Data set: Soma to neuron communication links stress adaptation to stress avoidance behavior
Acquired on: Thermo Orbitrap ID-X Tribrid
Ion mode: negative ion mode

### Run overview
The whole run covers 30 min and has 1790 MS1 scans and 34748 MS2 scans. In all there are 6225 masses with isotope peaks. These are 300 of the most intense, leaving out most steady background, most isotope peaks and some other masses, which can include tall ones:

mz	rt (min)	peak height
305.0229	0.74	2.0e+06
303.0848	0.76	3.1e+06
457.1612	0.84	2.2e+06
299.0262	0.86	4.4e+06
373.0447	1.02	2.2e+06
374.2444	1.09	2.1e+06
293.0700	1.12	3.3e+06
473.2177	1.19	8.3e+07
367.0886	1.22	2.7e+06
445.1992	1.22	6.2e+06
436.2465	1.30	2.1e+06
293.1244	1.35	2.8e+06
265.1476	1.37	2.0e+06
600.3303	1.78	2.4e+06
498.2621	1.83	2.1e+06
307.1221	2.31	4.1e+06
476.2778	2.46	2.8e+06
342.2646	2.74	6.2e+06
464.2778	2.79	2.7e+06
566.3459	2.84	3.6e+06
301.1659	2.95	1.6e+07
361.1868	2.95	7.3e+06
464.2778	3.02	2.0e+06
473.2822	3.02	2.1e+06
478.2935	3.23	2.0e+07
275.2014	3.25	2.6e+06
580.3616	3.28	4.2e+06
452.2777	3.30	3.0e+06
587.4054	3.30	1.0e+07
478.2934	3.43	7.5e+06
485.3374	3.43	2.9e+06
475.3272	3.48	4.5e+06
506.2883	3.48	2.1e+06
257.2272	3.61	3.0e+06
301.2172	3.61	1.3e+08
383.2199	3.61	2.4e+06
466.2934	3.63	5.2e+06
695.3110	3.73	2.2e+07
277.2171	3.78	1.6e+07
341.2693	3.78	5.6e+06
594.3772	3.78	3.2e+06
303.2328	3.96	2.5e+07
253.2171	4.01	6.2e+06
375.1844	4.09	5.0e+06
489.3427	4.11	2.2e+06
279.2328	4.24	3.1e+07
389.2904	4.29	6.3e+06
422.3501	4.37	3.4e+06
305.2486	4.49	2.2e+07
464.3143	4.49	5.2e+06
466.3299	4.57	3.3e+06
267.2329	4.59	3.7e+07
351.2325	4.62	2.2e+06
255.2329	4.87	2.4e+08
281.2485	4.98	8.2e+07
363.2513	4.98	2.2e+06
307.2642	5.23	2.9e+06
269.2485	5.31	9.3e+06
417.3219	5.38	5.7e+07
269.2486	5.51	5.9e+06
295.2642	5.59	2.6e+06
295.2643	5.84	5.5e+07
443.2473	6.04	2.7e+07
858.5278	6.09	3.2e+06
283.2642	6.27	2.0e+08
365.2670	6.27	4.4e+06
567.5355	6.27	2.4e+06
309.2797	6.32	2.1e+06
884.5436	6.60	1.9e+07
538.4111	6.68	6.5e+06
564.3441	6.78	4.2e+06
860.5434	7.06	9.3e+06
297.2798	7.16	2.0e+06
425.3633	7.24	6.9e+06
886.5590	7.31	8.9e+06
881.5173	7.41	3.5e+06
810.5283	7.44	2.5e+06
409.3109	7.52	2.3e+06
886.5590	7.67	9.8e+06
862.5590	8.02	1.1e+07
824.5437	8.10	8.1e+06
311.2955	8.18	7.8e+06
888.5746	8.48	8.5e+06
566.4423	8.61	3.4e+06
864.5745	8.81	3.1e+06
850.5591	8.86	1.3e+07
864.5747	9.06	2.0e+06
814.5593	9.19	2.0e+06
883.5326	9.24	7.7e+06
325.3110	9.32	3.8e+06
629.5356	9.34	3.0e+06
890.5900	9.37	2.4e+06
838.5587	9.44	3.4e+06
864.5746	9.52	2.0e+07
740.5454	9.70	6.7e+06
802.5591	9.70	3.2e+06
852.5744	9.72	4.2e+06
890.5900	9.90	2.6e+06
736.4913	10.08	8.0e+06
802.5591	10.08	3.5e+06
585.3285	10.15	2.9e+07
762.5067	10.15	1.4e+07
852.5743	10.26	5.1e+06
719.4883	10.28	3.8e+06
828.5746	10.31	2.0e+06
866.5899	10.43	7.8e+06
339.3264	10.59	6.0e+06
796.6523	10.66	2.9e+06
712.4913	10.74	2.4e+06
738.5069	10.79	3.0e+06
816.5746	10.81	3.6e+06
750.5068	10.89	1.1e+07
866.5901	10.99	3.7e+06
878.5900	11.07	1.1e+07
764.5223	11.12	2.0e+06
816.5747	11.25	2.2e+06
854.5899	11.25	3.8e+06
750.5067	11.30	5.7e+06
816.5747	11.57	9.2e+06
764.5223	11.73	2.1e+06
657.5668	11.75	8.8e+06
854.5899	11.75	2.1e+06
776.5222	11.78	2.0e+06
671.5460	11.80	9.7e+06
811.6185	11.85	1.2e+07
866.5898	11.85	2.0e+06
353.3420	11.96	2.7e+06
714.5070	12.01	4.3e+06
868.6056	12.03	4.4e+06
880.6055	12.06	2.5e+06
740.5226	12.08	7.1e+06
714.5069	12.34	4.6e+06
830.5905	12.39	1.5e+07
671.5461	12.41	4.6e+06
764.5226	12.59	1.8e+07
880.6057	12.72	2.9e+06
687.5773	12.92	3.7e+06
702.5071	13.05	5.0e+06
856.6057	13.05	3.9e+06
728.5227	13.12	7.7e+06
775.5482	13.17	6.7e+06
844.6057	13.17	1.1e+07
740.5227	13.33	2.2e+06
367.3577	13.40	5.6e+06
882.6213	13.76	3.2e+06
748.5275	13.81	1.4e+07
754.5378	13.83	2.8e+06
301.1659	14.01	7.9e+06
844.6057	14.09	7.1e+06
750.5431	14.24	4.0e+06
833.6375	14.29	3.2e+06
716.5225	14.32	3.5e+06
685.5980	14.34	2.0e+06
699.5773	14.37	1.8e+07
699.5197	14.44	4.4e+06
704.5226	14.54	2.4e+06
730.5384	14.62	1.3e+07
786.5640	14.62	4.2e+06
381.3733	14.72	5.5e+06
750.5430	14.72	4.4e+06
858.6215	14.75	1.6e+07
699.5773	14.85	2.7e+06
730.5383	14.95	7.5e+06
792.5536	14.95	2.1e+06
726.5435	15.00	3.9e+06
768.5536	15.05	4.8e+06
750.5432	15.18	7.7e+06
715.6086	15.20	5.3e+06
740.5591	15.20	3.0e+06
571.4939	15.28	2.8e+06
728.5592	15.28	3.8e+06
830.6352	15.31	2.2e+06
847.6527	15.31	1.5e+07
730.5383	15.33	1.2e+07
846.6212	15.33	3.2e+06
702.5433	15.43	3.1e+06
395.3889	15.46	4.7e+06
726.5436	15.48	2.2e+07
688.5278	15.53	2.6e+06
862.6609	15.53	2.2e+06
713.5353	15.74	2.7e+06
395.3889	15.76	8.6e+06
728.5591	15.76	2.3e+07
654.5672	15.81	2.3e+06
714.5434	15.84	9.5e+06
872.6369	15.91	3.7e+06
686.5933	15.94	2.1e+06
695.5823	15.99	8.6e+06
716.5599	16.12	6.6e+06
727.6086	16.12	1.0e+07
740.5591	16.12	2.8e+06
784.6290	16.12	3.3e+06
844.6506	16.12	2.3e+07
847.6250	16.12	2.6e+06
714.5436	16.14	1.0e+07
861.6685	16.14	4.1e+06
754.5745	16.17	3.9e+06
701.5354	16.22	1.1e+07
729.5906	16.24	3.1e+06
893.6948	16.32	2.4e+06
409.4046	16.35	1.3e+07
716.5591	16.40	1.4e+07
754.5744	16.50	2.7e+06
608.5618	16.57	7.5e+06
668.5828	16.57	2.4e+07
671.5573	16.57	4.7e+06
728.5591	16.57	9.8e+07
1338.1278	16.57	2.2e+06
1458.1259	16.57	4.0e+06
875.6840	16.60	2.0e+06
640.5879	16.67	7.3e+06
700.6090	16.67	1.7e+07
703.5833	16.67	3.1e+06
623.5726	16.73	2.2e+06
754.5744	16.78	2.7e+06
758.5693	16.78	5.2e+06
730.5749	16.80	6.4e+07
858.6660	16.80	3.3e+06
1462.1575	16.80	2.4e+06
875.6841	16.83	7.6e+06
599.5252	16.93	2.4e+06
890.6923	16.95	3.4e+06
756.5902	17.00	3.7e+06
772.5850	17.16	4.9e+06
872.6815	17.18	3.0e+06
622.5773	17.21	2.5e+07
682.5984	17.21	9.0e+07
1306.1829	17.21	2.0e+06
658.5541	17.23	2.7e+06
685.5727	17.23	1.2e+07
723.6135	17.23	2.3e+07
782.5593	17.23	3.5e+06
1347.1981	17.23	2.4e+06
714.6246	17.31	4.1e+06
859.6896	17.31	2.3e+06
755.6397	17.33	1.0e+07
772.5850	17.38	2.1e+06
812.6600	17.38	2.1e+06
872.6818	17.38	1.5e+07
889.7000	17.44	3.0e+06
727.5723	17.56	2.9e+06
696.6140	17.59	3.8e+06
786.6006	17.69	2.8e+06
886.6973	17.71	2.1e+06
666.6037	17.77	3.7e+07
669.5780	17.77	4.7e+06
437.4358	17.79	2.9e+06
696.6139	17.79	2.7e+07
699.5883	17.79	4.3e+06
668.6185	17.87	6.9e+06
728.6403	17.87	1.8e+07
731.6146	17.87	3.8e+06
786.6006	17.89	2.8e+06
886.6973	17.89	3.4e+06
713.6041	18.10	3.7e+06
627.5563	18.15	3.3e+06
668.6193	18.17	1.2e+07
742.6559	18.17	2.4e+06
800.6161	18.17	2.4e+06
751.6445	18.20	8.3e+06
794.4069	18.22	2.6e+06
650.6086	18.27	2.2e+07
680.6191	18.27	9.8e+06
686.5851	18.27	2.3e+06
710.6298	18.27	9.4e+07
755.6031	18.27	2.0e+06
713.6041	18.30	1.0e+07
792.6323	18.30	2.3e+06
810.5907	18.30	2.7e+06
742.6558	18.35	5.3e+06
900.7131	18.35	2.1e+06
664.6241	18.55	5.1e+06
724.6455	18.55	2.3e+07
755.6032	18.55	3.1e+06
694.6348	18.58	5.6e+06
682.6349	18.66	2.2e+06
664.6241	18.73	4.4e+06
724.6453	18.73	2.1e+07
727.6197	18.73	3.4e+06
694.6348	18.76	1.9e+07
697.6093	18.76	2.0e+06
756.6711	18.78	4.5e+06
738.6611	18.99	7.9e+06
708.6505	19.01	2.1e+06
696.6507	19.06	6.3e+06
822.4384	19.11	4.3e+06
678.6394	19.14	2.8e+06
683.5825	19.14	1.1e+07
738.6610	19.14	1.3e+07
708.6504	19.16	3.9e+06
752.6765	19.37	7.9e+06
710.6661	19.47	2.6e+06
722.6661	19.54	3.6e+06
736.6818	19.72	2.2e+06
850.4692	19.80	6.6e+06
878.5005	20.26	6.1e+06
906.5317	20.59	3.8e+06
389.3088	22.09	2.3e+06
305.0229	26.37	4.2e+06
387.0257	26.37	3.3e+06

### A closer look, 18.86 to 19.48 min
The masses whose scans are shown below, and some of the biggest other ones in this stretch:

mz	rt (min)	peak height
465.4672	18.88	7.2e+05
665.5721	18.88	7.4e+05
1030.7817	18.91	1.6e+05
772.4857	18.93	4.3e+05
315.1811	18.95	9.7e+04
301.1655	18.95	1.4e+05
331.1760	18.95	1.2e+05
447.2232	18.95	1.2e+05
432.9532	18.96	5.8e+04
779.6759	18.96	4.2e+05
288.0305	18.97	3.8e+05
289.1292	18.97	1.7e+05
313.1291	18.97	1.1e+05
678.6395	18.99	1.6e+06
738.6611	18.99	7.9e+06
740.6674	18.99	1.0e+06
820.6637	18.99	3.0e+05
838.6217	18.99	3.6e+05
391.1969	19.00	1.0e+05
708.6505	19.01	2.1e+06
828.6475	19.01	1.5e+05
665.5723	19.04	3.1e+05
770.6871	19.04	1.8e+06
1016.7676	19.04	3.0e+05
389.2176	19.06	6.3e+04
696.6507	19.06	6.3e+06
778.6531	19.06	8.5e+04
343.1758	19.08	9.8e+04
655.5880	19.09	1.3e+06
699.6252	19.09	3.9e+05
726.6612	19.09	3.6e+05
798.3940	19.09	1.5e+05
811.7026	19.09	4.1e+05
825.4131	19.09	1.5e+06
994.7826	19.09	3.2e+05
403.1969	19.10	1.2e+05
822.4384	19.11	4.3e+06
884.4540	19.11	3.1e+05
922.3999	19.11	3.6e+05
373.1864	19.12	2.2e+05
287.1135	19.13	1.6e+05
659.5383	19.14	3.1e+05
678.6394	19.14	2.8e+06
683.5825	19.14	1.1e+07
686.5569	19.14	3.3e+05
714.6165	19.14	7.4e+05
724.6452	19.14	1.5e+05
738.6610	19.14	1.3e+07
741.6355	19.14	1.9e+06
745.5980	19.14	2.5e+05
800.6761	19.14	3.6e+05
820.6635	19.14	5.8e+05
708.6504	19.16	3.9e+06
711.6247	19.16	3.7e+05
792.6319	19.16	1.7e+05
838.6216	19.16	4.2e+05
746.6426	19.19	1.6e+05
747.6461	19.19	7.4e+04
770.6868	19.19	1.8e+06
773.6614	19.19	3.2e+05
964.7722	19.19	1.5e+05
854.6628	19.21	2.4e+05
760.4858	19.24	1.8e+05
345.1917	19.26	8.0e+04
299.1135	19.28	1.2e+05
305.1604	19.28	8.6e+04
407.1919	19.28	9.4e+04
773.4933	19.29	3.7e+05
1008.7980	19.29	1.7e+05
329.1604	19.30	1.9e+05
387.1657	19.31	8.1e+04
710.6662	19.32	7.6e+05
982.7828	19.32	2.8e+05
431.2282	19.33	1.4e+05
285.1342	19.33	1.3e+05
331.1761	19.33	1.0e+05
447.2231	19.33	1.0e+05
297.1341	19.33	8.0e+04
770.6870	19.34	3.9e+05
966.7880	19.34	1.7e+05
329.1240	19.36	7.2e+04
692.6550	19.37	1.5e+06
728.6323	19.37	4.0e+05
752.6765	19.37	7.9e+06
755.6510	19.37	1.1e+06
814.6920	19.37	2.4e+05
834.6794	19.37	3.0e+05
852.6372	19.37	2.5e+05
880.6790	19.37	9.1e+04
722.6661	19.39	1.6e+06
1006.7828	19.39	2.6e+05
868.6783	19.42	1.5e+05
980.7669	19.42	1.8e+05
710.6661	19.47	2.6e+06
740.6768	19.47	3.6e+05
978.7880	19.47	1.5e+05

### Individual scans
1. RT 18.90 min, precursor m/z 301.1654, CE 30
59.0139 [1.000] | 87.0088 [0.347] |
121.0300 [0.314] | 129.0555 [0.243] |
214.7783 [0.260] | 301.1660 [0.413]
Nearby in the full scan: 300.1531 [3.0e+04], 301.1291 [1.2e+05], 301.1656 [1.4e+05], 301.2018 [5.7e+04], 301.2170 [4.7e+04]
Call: The ion is C15H25O6-. Estimated probability 0.98.
Peaks:
  59.0139 C2H3O2-
  87.0088 C3H3O3-
  121.0300 C7H5O2-
  129.0555 C6H9O3- (C9H16O3 lost)
  301.1660 C15H25O6- (precursor)

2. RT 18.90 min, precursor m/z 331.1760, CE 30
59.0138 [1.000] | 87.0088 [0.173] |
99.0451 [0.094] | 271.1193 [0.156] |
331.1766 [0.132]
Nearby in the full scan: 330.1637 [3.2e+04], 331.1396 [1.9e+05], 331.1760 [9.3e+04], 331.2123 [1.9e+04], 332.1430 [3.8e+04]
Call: The ion is C16H27O7-. Estimated probability 0.98.
Peaks:
  59.0138 C2H3O2-
  87.0088 C3H3O3-
  99.0451 C5H7O2-
  271.1193 C13H19O6- (C3H8O lost)
  331.1766 C16H27O7- (precursor)

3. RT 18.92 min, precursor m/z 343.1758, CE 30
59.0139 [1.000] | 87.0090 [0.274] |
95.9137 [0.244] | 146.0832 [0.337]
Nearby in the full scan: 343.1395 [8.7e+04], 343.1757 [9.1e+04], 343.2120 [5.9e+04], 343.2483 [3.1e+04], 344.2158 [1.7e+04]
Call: The ion is C17H27O7-. Estimated probability 0.96.
Peaks:
  59.0139 C2H3O2-
  87.0090 C3H3O3-

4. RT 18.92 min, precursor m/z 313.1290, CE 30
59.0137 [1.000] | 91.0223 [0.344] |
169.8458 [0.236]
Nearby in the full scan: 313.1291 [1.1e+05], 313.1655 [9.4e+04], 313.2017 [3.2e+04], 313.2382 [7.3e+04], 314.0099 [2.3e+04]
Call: The ion is C15H21O7-. Another ion of the same compound would help confirm this. Estimated probability 0.95.
Peaks:
  59.0137 C2H3O2-

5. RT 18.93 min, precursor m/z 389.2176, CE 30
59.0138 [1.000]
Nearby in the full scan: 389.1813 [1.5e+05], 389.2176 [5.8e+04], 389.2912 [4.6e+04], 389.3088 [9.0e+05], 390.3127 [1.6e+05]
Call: The ion is C19H33O8-. Estimated probability 0.95.
Peaks:
  59.0138 C2H3O2-

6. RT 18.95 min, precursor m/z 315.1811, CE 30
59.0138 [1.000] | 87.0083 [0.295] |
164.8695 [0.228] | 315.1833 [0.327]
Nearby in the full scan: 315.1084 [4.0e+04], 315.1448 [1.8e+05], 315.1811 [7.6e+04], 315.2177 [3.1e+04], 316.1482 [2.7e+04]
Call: Best ion formula, uncertain: C16H27O6-. Estimated probability 0.89. The spectrum may be mixed.
Peaks:
  59.0138 C2H3O2-
  87.0083 C3H3O3-
  315.1833 C16H27O6- (precursor)

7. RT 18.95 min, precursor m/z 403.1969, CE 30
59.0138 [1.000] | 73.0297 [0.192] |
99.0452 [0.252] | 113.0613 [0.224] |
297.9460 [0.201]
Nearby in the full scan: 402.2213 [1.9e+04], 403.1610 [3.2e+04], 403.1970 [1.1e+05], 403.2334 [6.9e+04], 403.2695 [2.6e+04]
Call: Best ion formula, uncertain: C19H31O9-. Estimated probability 0.72. The spectrum may be mixed.
Peaks:
  59.0138 C2H3O2-
  73.0297 C3H5O2-
  99.0452 C5H7O2-
  113.0613 C6H9O2-

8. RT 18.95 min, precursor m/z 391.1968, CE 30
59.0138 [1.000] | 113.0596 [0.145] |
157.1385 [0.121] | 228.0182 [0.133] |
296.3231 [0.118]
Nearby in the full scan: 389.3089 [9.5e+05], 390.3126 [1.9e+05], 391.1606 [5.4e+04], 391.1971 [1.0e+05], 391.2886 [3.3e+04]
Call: Best ion formula, uncertain: C18H31O9-. Estimated probability 0.71. The spectrum may be mixed.
Peaks:
  59.0138 C2H3O2-

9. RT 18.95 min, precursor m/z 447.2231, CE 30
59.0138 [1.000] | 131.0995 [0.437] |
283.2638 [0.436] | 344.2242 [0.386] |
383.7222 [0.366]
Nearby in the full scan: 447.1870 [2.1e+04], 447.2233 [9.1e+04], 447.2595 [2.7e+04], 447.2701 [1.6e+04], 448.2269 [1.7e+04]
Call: The ion is C21H35O10-. This scan alone may not settle the call. Estimated probability 0.92.
Peaks:
  59.0138 C2H3O2-

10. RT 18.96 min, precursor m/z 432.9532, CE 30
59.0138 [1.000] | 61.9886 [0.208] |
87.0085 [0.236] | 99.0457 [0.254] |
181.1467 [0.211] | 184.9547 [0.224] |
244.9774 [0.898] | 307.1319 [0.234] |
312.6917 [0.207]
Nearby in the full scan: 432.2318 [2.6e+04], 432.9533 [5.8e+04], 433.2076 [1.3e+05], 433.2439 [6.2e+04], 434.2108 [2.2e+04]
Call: Unknown. The spectrum may be mixed.

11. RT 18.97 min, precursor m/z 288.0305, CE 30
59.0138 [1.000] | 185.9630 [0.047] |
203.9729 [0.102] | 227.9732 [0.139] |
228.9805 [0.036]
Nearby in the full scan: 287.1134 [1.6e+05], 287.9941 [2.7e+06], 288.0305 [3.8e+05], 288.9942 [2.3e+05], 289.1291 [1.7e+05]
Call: Tentative formulas, best first: C7H15NO7PS- 0.12. The spectrum may be mixed.

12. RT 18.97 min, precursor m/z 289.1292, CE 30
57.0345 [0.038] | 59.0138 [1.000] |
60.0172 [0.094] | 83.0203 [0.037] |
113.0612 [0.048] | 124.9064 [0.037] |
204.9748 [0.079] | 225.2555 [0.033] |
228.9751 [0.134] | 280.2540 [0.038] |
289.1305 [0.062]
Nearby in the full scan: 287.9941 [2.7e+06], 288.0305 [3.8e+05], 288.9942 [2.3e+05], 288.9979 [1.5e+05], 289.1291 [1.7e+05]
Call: Best ion formula, uncertain: C13H21O7-. This scan alone may not settle the call. Estimated probability 0.79. The spectrum may be mixed.
Peaks:
  59.0138 C2H3O2-
  113.0612 C6H9O2- (C7H12O5 lost)
  289.1305 C13H21O7- (precursor)

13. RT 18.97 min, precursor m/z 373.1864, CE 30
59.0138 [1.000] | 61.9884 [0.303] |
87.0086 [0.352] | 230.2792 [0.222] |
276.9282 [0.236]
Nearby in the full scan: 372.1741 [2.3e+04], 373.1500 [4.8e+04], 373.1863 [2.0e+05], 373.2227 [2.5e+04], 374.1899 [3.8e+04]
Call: Best ion formula, uncertain: C18H29O8-. Estimated probability 0.89.
Peaks:
  59.0138 C2H3O2-
  87.0086 C3H3O3-

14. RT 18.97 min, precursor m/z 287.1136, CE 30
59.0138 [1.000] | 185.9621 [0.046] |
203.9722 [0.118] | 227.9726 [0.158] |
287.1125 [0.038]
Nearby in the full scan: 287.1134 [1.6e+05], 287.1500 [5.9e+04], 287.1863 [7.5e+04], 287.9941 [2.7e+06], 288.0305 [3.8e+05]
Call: Best ion formula, uncertain: C13H19O7-. Estimated probability 0.56. The spectrum may be mixed.
Peaks:
  59.0138 C2H3O2-
  287.1125 C13H19O7- (precursor)

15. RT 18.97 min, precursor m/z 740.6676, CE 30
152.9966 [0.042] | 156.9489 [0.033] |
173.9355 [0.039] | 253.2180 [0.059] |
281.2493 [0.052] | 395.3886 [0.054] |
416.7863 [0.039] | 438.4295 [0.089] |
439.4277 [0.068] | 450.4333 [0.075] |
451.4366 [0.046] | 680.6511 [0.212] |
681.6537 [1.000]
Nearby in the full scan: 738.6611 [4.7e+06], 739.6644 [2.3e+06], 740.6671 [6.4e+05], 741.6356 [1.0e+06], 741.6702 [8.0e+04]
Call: Best ion formula, uncertain: C45H88NO6-. What was isolated is the M+2 isotope of that ion.

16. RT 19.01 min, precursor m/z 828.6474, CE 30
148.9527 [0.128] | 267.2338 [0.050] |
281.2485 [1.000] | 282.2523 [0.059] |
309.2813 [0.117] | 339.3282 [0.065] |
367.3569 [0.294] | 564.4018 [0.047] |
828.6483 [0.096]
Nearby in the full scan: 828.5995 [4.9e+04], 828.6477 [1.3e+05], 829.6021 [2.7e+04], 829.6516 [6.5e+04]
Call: Likely formula C47H92NO8P ([M-H]-, ion C47H91NO8P-). Estimated probability 0.97. Likely class: Glycerophospholipids.
Peaks:
  148.9527 C2NO5P-•
  267.2338 C17H31O2-
  281.2485 C18H33O2-
  367.3569 C24H47O2-
  564.4018 C29H59NO7P-
  828.6483 C47H91NO8P- (precursor)

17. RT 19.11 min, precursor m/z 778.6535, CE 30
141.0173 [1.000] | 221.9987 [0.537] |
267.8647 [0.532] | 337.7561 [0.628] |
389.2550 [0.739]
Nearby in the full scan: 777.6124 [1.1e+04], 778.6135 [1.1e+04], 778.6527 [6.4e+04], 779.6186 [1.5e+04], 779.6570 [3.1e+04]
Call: The ion is C45H89NNaO7-. Another ion of the same compound would help confirm this. Estimated probability 0.90.
Peaks:
  141.0173 C4H6NaO4-
  389.2550 C20H37O7-

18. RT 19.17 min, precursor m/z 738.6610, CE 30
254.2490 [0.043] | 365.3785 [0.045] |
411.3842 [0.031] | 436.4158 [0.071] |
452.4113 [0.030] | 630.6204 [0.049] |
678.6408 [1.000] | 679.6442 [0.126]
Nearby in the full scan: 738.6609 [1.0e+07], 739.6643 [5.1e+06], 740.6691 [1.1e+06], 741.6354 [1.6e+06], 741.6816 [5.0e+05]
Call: The ion is C45H88NO6-. Estimated probability 0.99. Likely class: Sphingolipids.
Peaks:
  254.2490 C16H32NO-
  365.3785 C25H49O-
  436.4158 C28H54NO2-
  630.6204 C42H80NO2- (C3H8O4 lost)
  678.6408 C43H84NO4- (C2H4O2 lost)

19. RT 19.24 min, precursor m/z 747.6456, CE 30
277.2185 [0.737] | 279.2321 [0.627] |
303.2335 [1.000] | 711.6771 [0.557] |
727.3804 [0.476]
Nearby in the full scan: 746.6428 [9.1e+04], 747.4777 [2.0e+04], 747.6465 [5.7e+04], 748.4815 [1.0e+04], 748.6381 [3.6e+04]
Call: Likely the lipid Cer 44:0;O4 (C44H89NO5, [M+Cl]-). What was isolated is the M+1 isotope of that ion. Estimated probability 0.78.

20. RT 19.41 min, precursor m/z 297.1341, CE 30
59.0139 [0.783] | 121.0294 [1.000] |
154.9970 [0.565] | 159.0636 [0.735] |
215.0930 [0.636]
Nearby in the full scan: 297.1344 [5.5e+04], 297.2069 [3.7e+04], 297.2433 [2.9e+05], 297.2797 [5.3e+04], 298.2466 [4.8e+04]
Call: Best ion formula, uncertain: C15H21O6-. This scan alone may not settle the call. Estimated probability 0.85. The spectrum may be mixed.
Peaks:
  59.0139 C2H3O2-
  121.0294 C7H5O2- (C8H16O4 lost)
  215.0930 C10H15O5- (C5H6O lost)

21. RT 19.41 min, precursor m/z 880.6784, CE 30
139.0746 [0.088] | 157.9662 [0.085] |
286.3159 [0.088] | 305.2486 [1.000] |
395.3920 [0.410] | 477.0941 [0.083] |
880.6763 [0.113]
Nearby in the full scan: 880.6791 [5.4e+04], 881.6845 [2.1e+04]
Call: Best ion formula, uncertain: C51H95NO8P-. Estimated probability 0.55.
Peaks:
  305.2486 C20H33O2-
  880.6763 C51H95NO8P- (precursor)

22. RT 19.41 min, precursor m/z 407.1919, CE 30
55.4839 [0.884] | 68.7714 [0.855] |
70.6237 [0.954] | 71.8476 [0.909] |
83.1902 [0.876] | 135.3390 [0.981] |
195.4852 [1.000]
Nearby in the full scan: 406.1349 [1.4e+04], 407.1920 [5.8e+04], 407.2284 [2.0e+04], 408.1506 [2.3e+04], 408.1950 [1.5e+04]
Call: Best ion formula, uncertain: C18H31O10-. This scan alone may not settle the call. Much of the strong signal is not assigned to this ion.

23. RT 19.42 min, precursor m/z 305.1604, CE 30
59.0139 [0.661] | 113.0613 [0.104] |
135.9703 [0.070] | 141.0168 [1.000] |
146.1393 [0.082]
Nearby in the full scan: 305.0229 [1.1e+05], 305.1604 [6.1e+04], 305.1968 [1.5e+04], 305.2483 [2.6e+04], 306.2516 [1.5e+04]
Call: Best ion formula, uncertain: C14H25O7-. This scan alone may not settle the call. Much of the strong signal is not assigned to this ion. The spectrum may be mixed.

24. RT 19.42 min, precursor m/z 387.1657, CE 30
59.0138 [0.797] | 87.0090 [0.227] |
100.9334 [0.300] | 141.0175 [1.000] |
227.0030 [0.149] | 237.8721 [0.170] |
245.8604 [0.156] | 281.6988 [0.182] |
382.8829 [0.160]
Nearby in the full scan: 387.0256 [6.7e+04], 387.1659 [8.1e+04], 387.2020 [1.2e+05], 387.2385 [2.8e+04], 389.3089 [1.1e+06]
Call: Best ion formula, uncertain: C18H27O9-. This scan alone may not settle the call. Much of the strong signal is not assigned to this ion. The spectrum may be mixed.

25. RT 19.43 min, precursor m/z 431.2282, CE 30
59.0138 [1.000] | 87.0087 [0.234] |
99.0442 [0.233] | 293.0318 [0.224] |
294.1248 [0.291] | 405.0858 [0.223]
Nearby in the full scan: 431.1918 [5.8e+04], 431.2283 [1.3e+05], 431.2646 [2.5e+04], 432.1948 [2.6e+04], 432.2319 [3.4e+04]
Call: The ion is C21H35O9-. This scan alone may not settle the call. Estimated probability 0.95.
Peaks:
  59.0138 C2H3O2-
  87.0087 C3H3O3-
  99.0442 C5H7O2-

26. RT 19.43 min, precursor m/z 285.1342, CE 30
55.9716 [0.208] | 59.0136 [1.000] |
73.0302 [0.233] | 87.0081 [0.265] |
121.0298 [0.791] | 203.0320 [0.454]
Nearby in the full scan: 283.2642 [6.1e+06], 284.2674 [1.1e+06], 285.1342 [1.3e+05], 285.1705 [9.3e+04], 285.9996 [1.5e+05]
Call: The ion is C14H21O6-. This scan alone may not settle the call. Estimated probability 0.96. The spectrum may be mixed.
Peaks:
  59.0136 C2H3O2-
  73.0302 C3H5O2-
  87.0081 C3H3O3- (C11H18O3 lost)
  121.0298 C7H5O2- (C7H16O4 lost)

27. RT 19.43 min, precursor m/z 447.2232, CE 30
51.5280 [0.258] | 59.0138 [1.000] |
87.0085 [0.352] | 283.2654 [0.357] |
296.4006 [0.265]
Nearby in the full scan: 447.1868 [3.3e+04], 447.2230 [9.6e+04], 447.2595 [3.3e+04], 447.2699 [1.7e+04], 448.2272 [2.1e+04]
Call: Best ion formula, uncertain: C21H35O10-. Estimated probability 0.89.
Peaks:
  59.0138 C2H3O2-
  87.0085 C3H3O3-

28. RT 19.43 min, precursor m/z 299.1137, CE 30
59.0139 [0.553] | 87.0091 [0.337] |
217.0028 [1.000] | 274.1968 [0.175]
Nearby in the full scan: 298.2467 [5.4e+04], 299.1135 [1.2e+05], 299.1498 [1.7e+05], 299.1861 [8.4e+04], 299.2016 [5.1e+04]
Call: Best ion formula, uncertain: C14H19O7-. This scan alone may not settle the call. The spectrum may be mixed.

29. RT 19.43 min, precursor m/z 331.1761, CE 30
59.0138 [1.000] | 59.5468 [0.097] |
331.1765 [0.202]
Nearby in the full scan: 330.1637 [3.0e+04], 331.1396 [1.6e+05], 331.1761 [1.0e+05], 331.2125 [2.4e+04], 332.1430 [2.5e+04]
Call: The ion is C16H27O7-. This scan alone may not settle the call. Estimated probability 0.96. The spectrum may be mixed.
Peaks:
  59.0138 C2H3O2-
  331.1765 C16H27O7- (precursor)

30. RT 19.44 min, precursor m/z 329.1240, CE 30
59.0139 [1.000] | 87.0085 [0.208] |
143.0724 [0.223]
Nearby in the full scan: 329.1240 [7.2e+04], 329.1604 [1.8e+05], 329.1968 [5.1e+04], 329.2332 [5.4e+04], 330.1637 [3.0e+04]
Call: Best ion formula, uncertain: C15H21O8-. This scan alone may not settle the call. Estimated probability 0.83. The spectrum may be mixed.
Peaks:
  59.0139 C2H3O2-
  87.0085 C3H3O3-

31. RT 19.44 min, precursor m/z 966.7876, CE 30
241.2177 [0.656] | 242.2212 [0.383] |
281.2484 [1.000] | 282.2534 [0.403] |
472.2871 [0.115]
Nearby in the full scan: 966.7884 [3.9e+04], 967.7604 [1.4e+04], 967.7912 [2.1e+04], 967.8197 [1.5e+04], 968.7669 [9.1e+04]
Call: Likely formula C57H110NO8P ([M-H]-, ion C57H109NO8P-). Estimated probability 0.92. Likely class: Glycerophospholipids. This scan alone may not settle the call.
Chance of each structure for C57H110NO8P [M-H]-:
  CCCCCCC=CCCCCCCCCCC(=O)OC(COC=CCCCCCCCCCCCCCCCC)COP(=O)(O)OCCNC(=O)CCCCCCCCCCCCCCC 25%
  none of these 75%
Peaks:
  241.2177 C15H29O2-
  281.2484 C18H33O2-

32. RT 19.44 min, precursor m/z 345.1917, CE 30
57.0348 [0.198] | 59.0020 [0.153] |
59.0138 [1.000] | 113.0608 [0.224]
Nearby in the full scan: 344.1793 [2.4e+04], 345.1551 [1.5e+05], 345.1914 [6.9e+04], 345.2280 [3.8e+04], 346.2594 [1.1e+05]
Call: Best ion formula, uncertain: C17H29O7-. Estimated probability 0.65. The spectrum may be mixed.
Peaks:
  57.0348 C3H5O-
  59.0138 C2H3O2-
  113.0608 C6H9O2-

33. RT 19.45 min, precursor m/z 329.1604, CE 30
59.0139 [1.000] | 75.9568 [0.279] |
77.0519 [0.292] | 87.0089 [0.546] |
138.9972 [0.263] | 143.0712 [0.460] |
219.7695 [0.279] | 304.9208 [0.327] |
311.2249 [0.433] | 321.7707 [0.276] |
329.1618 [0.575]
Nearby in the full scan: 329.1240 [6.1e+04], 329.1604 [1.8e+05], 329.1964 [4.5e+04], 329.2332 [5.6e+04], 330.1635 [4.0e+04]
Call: Best ion formula, uncertain: C16H25O7-. This scan alone may not settle the call.

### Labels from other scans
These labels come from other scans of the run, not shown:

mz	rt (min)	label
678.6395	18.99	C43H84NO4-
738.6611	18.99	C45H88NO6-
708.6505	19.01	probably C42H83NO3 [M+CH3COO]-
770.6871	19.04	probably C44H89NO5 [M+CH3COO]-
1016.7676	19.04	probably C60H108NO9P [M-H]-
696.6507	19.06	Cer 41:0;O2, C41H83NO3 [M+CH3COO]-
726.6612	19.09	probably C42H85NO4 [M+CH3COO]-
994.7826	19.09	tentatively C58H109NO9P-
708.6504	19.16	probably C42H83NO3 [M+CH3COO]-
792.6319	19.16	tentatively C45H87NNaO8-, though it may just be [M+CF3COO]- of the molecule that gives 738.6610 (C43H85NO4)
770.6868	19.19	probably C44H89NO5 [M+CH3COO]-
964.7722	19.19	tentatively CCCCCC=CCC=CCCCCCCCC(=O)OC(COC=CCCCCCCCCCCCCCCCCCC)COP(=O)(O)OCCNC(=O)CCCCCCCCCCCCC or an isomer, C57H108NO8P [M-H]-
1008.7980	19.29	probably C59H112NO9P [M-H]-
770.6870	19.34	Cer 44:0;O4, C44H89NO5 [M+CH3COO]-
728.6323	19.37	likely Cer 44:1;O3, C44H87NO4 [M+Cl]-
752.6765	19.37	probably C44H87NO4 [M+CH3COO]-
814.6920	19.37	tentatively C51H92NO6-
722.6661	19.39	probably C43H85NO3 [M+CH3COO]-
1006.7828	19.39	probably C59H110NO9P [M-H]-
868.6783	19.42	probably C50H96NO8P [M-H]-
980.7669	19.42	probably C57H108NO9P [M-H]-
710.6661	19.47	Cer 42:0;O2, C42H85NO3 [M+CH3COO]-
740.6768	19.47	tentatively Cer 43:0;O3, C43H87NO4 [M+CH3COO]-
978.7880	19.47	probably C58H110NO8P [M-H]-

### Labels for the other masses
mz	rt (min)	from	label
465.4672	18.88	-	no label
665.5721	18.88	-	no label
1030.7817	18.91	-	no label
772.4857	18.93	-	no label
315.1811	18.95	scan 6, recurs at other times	tentatively C16H27O6- (the spectrum may be mixed) (perhaps background, or a peak's tail)
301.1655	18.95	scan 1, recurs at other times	C15H25O6- (perhaps background, or a peak's tail)
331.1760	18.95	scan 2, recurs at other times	C16H27O7- (perhaps background, or a peak's tail)
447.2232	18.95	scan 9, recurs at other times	probably C21H35O10- (perhaps background, or a peak's tail)
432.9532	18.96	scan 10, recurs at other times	no label (perhaps background, or a peak's tail)
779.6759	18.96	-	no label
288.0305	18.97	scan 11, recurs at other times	no label (perhaps background, or a peak's tail)
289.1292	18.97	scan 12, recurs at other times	tentatively C13H21O7- (the spectrum may be mixed) (perhaps background, or a peak's tail)
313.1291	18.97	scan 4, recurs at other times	probably C15H21O7- (perhaps background, or a peak's tail)
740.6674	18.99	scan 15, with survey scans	probably an isotope peak of 738.6611
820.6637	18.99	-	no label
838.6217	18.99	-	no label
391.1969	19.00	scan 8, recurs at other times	tentatively C18H31O9- (the spectrum may be mixed) (perhaps background, or a peak's tail)
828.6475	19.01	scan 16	probably C47H92NO8P [M-H]-
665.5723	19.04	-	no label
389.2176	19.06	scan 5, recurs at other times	C19H33O8- (perhaps background, or a peak's tail)
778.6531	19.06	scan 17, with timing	probably [M-H+HCOONa]- of the molecule that gives 770.6871 (C44H89NO5)
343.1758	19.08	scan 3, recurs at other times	C17H27O7- (perhaps background, or a peak's tail)
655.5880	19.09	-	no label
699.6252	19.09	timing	probably [M+NO3]- of the molecule that gives 696.6507 (Cer 41:0;O2)
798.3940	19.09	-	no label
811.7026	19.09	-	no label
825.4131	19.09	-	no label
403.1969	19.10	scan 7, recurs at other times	tentatively C19H31O9- (the spectrum may be mixed) (perhaps background, or a peak's tail)
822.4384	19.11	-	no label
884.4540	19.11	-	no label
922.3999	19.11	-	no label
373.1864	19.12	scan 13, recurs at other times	tentatively C18H29O8- (perhaps background, or a peak's tail)
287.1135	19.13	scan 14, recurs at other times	tentatively C13H19O7- (the spectrum may be mixed) (perhaps background, or a peak's tail)
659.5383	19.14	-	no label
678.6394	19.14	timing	probably [M-H]- of the molecule that gives 738.6610 (C43H85NO4)
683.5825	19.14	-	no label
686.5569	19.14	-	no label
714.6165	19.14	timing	probably [M+Cl]- of the molecule that gives 738.6610 (C43H85NO4)
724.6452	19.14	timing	probably [M+HCOO]- of the molecule that gives 738.6610 (C43H85NO4)
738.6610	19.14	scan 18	C45H88NO6-, which with 678.6394, 724.6452, 714.6165 and 741.6355 fits [M+CH3COO]- of C43H85NO4
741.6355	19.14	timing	probably [M+NO3]- of the molecule that gives 738.6610 (C43H85NO4)
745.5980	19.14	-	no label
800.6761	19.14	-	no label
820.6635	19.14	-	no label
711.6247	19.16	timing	probably [M+NO3]- of the molecule that gives 708.6504 (C42H83NO3)
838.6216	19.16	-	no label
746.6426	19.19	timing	probably [M+Cl]- of the molecule that gives 770.6868 (C44H89NO5)
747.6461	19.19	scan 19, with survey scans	probably an isotope peak of 746.6426
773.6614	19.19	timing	probably [M+NO3]- of the molecule that gives 770.6868 (C44H89NO5)
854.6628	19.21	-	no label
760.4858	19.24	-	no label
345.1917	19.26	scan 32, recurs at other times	tentatively C17H29O7- (the spectrum may be mixed) (perhaps background, or a peak's tail)
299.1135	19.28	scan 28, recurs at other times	tentatively C14H19O7- (the spectrum may be mixed) (perhaps background, or a peak's tail)
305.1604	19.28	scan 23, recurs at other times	tentatively C14H25O7- (the spectrum may be mixed) (perhaps background, or a peak's tail)
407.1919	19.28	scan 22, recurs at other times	tentatively C18H31O10- (the spectrum may be mixed) (perhaps background, or a peak's tail)
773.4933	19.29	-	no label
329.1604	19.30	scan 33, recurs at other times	tentatively C16H25O7- (perhaps background, or a peak's tail)
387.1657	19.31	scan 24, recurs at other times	tentatively C18H27O9- (the spectrum may be mixed) (perhaps background, or a peak's tail)
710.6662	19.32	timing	probably [M-H]- of the molecule that gives 770.6870 (Cer 44:0;O4)
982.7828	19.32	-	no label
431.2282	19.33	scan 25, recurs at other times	probably C21H35O9- (perhaps background, or a peak's tail)
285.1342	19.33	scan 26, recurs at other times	probably C14H21O6- (the spectrum may be mixed) (perhaps background, or a peak's tail)
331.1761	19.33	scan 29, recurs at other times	probably C16H27O7- (the spectrum may be mixed) (perhaps background, or a peak's tail)
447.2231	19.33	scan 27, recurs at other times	tentatively C21H35O10- (perhaps background, or a peak's tail)
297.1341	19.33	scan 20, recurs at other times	tentatively C15H21O6- (the spectrum may be mixed) (perhaps background, or a peak's tail)
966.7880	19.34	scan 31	probably C57H110NO8P [M-H]-
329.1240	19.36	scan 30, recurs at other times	tentatively C15H21O8- (the spectrum may be mixed) (perhaps background, or a peak's tail)
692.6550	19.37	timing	probably [M-H]- of the molecule that gives 728.6323 (likely Cer 44:1;O3)
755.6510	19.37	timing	probably [M+NO3]- of the molecule that gives 728.6323 (likely Cer 44:1;O3)
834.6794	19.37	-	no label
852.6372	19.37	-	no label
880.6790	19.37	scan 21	tentatively C51H95NO8P-

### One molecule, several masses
- At 19.04 min, 2 masses probably come from one molecule, C44H89NO5: 770.6871 [M+CH3COO]- and 778.6531 [M-H+HCOONa]-.
- At 19.06 min, 2 masses probably come from one molecule, Cer 41:0;O2 (C41H83NO3): 696.6507 [M+CH3COO]- and 699.6252 [M+NO3]-.
- At 19.14 min, 5 masses probably come from one molecule, C43H85NO4: 738.6610 [M+CH3COO]-, 678.6394 [M-H]-, 724.6452 [M+HCOO]-, 714.6165 [M+Cl]- and 741.6355 [M+NO3]-.
- At 19.16 min, 2 masses probably come from one molecule, C42H83NO3: 708.6504 [M+CH3COO]- and 711.6247 [M+NO3]-.
- At 19.19 min, 3 masses probably come from one molecule, C44H89NO5: 770.6868 [M+CH3COO]-, 746.6426 [M+Cl]- and 773.6614 [M+NO3]-.
- At 19.34 min, 2 masses probably come from one molecule, Cer 44:0;O4 (C44H89NO5): 770.6870 [M+CH3COO]- and 710.6662 [M-H]-.
- At 19.37 min, 3 masses probably come from one molecule, likely Cer 44:1;O3 (C44H87NO4): 728.6323 [M+Cl]-, 692.6550 [M-H]- and 755.6510 [M+NO3]-.